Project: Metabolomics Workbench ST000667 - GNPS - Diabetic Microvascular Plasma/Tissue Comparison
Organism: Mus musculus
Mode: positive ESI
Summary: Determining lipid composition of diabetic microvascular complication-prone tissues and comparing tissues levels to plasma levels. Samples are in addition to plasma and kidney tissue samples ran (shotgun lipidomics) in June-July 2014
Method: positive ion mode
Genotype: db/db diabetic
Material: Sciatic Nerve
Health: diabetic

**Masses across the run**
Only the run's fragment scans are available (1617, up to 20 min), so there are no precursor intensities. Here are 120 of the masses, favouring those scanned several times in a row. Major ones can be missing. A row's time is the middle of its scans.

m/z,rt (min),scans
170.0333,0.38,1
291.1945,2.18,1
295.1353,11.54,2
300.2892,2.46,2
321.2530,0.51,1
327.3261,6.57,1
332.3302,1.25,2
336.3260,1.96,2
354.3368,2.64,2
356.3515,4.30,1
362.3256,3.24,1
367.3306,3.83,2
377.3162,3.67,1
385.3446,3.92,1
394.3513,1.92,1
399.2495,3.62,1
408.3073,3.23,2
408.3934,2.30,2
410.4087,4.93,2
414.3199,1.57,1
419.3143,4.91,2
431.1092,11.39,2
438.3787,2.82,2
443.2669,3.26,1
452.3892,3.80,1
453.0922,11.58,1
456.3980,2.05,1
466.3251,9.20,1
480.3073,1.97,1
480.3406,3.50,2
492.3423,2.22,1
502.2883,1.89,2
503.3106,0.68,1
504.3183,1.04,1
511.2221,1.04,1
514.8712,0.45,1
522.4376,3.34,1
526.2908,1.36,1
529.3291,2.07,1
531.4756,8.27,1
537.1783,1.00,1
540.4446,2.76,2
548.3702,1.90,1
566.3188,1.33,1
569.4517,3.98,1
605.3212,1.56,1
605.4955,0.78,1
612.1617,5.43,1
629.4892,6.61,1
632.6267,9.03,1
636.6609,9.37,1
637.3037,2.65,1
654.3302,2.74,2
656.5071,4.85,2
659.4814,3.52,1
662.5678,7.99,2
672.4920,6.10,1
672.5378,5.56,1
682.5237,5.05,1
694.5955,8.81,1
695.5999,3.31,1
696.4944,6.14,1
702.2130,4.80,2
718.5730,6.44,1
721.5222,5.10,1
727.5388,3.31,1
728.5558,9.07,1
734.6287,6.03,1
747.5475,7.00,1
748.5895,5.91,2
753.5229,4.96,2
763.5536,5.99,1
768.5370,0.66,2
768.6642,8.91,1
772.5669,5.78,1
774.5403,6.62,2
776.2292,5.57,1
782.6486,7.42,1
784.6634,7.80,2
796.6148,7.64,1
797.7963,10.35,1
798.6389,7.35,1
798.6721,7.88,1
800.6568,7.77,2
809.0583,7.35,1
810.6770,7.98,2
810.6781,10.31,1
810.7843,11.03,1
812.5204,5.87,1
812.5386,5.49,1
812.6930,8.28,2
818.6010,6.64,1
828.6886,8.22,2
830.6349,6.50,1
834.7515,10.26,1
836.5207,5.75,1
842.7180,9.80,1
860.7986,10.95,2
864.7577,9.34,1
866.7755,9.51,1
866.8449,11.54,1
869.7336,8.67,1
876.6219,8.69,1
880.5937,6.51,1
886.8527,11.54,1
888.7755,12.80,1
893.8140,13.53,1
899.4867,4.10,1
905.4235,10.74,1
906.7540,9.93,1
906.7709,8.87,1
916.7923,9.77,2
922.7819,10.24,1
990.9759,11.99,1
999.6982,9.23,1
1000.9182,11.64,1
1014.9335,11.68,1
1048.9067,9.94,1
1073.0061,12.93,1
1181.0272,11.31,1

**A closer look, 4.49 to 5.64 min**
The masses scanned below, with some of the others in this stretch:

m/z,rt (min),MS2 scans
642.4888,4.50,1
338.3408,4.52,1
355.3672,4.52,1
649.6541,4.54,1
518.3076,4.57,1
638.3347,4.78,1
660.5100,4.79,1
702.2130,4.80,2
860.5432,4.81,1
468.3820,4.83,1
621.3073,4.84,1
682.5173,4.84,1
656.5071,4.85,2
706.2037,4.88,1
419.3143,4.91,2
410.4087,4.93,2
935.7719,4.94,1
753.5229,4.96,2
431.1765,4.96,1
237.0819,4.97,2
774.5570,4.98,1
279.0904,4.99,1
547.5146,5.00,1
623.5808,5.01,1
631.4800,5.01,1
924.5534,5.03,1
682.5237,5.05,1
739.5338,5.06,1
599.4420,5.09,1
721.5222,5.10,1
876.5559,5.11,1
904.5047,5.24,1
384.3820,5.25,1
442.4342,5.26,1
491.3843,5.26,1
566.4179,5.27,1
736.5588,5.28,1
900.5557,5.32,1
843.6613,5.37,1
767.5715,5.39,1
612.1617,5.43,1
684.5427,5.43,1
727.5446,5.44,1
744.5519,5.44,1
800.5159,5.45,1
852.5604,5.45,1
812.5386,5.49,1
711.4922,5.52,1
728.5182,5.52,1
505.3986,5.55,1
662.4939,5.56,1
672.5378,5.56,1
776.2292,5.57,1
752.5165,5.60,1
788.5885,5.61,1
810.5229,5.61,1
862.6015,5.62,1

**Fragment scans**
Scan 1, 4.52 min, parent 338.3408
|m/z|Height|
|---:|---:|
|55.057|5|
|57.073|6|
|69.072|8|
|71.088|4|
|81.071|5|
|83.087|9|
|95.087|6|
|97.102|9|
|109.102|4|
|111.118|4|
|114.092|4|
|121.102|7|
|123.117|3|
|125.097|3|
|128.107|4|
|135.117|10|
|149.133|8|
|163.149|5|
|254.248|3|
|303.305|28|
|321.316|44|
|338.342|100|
Composition C22H44NO+; not identified further. (p = 1.00).
Peak formulas, by exact mass: 338.342 C22H44NO+ (precursor) | 321.316 C22H41O+ (loss of NH3) | 303.305 C22H39+ (loss of H2O + NH3) | 254.248 C16H32NO+ (loss of C6H12) | 163.149 C12H19+ | 149.133 C11H17+ | 135.117 C10H15+ | 128.107 C7H14NO+ | 125.097 C8H13O+ | 123.117 C9H15+ | 121.102 C9H13+ | 114.092 C6H12NO+ | 111.118 C8H15+ | 109.102 C8H13+ | 97.102 C7H13+ | 95.087 C7H11+ | 81.071 C6H9+

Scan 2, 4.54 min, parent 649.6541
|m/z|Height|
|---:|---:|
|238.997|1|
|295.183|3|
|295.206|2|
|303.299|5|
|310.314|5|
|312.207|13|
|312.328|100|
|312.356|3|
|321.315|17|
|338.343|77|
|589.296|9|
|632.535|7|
Tentative composition C42H85N2O2+. (p = 0.62).
Peak formulas, by exact mass: 338.343 C22H44NO+ | 321.315 C22H41O+ | 312.328 C20H42NO+ | 303.299 C17H39N2O2+

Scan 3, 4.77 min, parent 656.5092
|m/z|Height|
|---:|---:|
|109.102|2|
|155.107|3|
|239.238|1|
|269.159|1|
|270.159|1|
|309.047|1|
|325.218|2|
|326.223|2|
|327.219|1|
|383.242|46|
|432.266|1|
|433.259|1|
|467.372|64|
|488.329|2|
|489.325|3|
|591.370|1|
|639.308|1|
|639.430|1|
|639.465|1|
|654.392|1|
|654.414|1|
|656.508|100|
Tentative composition C37H70NO8+.
Peak formulas, by exact mass: 656.508 C37H70NO8+ (precursor) | 467.372 C28H51O5+ (loss of C9H19NO3) | 383.242 C21H35O6+ | 155.107 C9H15O2+

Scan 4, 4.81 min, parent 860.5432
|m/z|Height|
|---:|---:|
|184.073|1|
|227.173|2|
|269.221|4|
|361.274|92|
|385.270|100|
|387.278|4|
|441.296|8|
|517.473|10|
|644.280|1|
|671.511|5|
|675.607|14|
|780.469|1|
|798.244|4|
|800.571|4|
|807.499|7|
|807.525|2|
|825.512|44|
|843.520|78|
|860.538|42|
Tentative composition C48H79NO10P+.
Peak formulas, by exact mass: 860.538 C48H79NO10P+ (precursor) | 843.520 C48H76O10P+ (loss of NH3) | 825.512 C48H74O9P+ (loss of H2O + NH3) | 807.499 C48H72O8P+ (loss of 2 H2O + NH3) | 675.607 C47H79O2+ (loss of CNO8P) | 517.473 C31H66O3P+ | 385.270 C18H42O6P+ | 361.274 C23H37O3+

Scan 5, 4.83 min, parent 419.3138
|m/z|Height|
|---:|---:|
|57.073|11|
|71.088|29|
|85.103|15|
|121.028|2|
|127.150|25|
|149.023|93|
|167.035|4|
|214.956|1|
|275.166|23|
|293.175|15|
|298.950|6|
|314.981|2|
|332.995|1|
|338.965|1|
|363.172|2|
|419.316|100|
[M+H]+ of C26H42O4; probably Diisononyl phthalate, CC(C)CCCCCCOC(=O)c1ccccc1C(=O)OCCCCCCC(C)C or a near isomer. (p = 0.76).
Peak formulas, by exact mass: 419.316 C26H43O4+ (precursor) | 293.175 C17H25O4+ (loss of C9H18) | 275.166 C17H23O3+ (loss of C9H20O) | 167.035 C8H7O4+ | 149.023 C8H5O3+ | 127.150 C9H19+ | 85.103 C6H13+

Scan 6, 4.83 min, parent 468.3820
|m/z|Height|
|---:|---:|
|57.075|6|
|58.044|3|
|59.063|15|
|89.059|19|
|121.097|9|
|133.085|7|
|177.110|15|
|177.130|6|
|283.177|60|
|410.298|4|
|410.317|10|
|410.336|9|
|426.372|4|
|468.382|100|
Tentative composition C31H50NO2+.

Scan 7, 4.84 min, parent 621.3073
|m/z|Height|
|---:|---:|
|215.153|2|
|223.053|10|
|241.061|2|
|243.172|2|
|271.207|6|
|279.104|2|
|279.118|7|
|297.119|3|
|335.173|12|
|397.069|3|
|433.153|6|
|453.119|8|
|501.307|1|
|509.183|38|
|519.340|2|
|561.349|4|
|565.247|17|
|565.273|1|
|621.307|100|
Likely formula C33H50O7P2 ([M+H]+, ion C33H51O7P2+). (p = 0.92).
Peak formulas, by exact mass: 621.307 C33H51O7P2+ (precursor) | 565.247 C29H43O7P2+ (loss of C4H8) | 509.183 C25H35O7P2+ (loss of C8H16) | 433.153 C19H31O7P2+ (loss of C14H20) | 335.173 C12H33O6P2+ | 279.118 C22H15+ | 279.104 C18H15O3+ | 271.207 C19H27O+ | 241.061 C11H14O4P+ | 223.053 C11H12O3P+

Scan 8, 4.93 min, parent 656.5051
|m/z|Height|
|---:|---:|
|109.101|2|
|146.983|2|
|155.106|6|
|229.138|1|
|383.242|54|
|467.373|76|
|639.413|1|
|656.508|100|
Tentative composition C37H70NO8+.
Peak formulas, by exact mass: 656.508 C37H70NO8+ (precursor) | 467.373 C28H51O5+ (loss of C9H19NO3) | 383.242 C21H35O6+ | 155.106 C9H15O2+

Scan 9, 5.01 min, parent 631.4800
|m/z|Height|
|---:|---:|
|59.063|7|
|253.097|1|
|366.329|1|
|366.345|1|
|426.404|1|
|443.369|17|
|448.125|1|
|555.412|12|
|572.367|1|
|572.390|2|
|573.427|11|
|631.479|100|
Tentative formulas, best first: C41H63N2O3+ 0.14. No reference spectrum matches.

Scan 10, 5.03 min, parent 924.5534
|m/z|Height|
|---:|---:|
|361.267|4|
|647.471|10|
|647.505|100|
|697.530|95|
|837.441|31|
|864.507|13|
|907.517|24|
Tentative composition C49H83NO13P+. (p = 0.81).
Peak formulas, by exact mass: 864.507 C46H75NO12P+ (loss of C3H8O)

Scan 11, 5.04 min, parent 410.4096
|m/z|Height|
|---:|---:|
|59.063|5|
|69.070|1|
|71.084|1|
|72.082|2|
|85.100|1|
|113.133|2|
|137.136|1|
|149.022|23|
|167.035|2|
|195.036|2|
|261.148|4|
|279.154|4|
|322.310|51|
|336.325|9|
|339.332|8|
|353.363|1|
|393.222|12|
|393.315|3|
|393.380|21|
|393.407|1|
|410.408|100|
Likely formula C25H51N3O ([M+H]+, ion C25H52N3O+).

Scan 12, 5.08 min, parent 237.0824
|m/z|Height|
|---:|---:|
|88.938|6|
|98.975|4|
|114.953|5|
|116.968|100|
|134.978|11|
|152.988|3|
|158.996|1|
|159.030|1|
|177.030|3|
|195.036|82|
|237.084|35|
Reads as inorganic or metal-containing ion. (p = 0.93)

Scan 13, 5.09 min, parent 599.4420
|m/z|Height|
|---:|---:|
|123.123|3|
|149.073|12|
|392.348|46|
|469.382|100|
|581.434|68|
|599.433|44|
Likely formula C33H62N2O5S ([M+H]+, ion C33H63N2O5S+). (p = 0.73).
Structure candidates for C33H62N2O5S [M+H]+, most likely first: CCCCCCCCC=CCCCCCCCCCCCC(=O)SCCNC(=O)CCNC(=O)C(O)C(C)(C)CO (in silico), p=0.12 | CCCCCCCCC=CCCCCCCCCCCCC(=O)N(CCC(=O)NCCS)C(=O)C(O)C(C)(C)CO (in silico), p=0.03 | something else, p=0.85
Peak formulas, by exact mass: 581.434 C33H61N2O4S+ (loss of H2O)

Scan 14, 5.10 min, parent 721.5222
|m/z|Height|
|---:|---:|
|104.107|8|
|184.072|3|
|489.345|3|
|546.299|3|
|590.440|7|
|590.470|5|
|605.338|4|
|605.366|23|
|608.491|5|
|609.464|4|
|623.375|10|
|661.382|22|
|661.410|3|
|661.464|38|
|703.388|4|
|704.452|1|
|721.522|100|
Tentative composition C39H75N2NaO6P+. Another ion of the same compound would help confirm this.

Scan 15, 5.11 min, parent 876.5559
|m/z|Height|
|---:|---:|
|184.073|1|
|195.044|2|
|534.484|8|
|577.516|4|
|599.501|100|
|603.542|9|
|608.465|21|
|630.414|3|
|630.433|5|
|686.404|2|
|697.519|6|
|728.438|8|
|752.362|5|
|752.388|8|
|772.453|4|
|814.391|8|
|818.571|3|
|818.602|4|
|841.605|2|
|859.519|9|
Tentative composition C45H83NO13P+. (p = 0.70).
Peak formulas, by exact mass: 728.438 C34H67NO13P+ (loss of C11H16) | 697.519 C40H74O7P+ (loss of C5H9NO6) | 630.433 C30H65NO10P+ | 608.465 C32H67NO7P+

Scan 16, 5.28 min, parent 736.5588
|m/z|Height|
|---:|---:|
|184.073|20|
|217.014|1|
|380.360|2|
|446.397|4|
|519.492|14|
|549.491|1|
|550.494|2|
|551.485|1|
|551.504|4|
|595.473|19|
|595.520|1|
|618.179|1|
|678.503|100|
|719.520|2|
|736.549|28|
Tentative formulas, best first: C43H79NO6P+ 0.31. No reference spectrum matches.

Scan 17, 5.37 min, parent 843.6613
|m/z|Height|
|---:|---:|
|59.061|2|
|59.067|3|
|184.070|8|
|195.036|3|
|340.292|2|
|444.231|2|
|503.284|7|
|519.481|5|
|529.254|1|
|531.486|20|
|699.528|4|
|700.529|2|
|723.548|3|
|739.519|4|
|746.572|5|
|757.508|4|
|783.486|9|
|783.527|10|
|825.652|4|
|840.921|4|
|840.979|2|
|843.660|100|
Neutral losses: H2O to 825.652. Fragments with one fitting formula: 59.061 C2H7N2+. Formula: undetermined. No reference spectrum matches.

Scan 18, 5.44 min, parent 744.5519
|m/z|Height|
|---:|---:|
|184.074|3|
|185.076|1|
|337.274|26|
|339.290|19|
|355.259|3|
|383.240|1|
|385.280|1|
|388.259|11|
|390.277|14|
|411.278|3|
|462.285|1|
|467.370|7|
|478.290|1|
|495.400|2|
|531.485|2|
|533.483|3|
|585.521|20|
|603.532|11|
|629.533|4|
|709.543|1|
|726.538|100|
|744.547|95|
Tentative formulas, best first: C41H79NO8P+ 0.81. Top candidate: [M+H]+ of C41H78NO8P. Assuming C41H79NO8P+: assigned ions: 726.538 C41H77NO7P+, 467.370 C28H51O5+, 388.259 C20H39NO4P+, 339.290 C21H39O3+, 337.274 C21H37O3+. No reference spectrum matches.

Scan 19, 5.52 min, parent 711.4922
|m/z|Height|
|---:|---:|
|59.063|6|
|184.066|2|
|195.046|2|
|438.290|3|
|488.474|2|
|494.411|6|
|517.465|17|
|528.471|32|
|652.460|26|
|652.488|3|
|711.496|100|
Tentative composition C42H67N2O7+. Another ion of the same compound would help confirm this. (p = 0.82).
Peak formulas, by exact mass: 711.496 C42H67N2O7+ (precursor) | 652.460 C40H62NO6+ (loss of C2H5NO)

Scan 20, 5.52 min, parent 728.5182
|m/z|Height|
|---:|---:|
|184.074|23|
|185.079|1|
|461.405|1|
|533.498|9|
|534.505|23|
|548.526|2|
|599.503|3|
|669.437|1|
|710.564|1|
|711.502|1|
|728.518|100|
Level 3: PC 32:3 | C40H74NO8P | [M+H]+.
Peak formulas, by exact mass: 728.518 C40H75NO8P+ (precursor) | 599.503 C39H67O4+ | 184.074 C5H15NO4P+

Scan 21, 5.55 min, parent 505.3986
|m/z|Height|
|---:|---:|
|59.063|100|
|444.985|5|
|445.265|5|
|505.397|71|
Reads as siloxane background ion. This scan alone may not settle the call. (p = 0.93)

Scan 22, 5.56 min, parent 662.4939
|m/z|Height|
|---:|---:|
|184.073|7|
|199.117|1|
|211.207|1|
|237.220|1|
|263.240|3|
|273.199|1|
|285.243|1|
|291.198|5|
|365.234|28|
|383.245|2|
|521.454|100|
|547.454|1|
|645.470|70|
Neutral losses: NH3 to 645.470. Tentative formulas, best first: C39H68NO7+ 0.73. Top candidate: [M+NH4]+ of C39H64O7. Assuming C39H68NO7+: fragments: 645.470 C39H65O7+, 521.454 C33H61O4+, 365.234 C21H33O5+. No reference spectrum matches.

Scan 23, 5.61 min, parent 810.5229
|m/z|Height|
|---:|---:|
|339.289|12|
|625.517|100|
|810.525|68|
Composition C44H77NO10P+; not identified further.

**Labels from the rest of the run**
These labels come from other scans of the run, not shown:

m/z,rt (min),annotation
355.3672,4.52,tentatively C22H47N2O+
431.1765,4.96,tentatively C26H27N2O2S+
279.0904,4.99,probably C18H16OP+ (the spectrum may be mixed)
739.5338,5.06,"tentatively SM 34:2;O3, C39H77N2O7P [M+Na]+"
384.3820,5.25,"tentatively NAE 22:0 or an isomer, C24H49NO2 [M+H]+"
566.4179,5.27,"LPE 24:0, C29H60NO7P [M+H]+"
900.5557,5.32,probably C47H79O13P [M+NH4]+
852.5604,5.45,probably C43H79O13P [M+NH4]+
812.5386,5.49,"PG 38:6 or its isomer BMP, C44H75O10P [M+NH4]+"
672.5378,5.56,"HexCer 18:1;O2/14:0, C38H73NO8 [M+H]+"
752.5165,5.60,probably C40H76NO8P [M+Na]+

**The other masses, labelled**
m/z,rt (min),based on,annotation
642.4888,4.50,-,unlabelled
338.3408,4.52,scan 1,C22H44NO+
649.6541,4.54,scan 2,tentatively C42H85N2O2+
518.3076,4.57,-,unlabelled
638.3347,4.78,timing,probably [M+NH4]+ of the molecule that gives 621.3073 (C33H50O7P2)
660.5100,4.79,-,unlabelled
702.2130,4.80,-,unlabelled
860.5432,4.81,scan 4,tentatively C48H79NO10P+
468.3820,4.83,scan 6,tentatively C31H50NO2+
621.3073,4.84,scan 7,probably C33H50O7P2 [M+H]+
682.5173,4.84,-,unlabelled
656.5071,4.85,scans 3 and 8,tentatively C37H70NO8+
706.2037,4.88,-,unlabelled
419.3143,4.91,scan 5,"likely Diisononyl phthalate or an isomer, C26H42O4 [M+H]+, usually a lab contaminant"
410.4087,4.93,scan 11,probably C25H51N3O [M+H]+
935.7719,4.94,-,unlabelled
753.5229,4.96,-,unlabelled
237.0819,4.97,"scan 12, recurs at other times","probably an inorganic or metal-containing ion (perhaps background, or a peak's tail)"
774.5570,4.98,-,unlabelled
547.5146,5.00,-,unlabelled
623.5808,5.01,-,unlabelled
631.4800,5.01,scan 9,unlabelled
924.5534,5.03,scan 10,tentatively C49H83NO13P+
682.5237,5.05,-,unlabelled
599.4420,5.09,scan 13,probably C33H62N2O5S [M+H]+
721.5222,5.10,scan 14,tentatively C39H75N2NaO6P+
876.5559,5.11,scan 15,tentatively C45H83NO13P+
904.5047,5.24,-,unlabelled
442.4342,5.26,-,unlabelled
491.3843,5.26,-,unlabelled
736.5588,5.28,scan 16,unlabelled
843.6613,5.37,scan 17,unlabelled
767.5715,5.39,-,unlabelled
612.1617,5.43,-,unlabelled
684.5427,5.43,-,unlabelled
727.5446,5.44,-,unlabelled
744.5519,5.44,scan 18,unlabelled
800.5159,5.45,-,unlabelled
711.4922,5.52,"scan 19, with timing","tentatively C42H67N2O7+, though it may just be [M+H-NH3]+ of the molecule that gives 728.5182 (PC 32:3)"
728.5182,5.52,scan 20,"PC 32:3, C40H74NO8P [M+H]+"
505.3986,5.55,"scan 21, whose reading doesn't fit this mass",unlabelled
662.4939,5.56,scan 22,unlabelled
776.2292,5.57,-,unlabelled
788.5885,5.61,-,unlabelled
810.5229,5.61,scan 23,probably C44H77NO10P+
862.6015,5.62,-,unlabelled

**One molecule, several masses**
- At 4.84 min, 2 masses probably come from one molecule, C33H50O7P2: 621.3073 [M+H]+ and 638.3347 [M+NH4]+.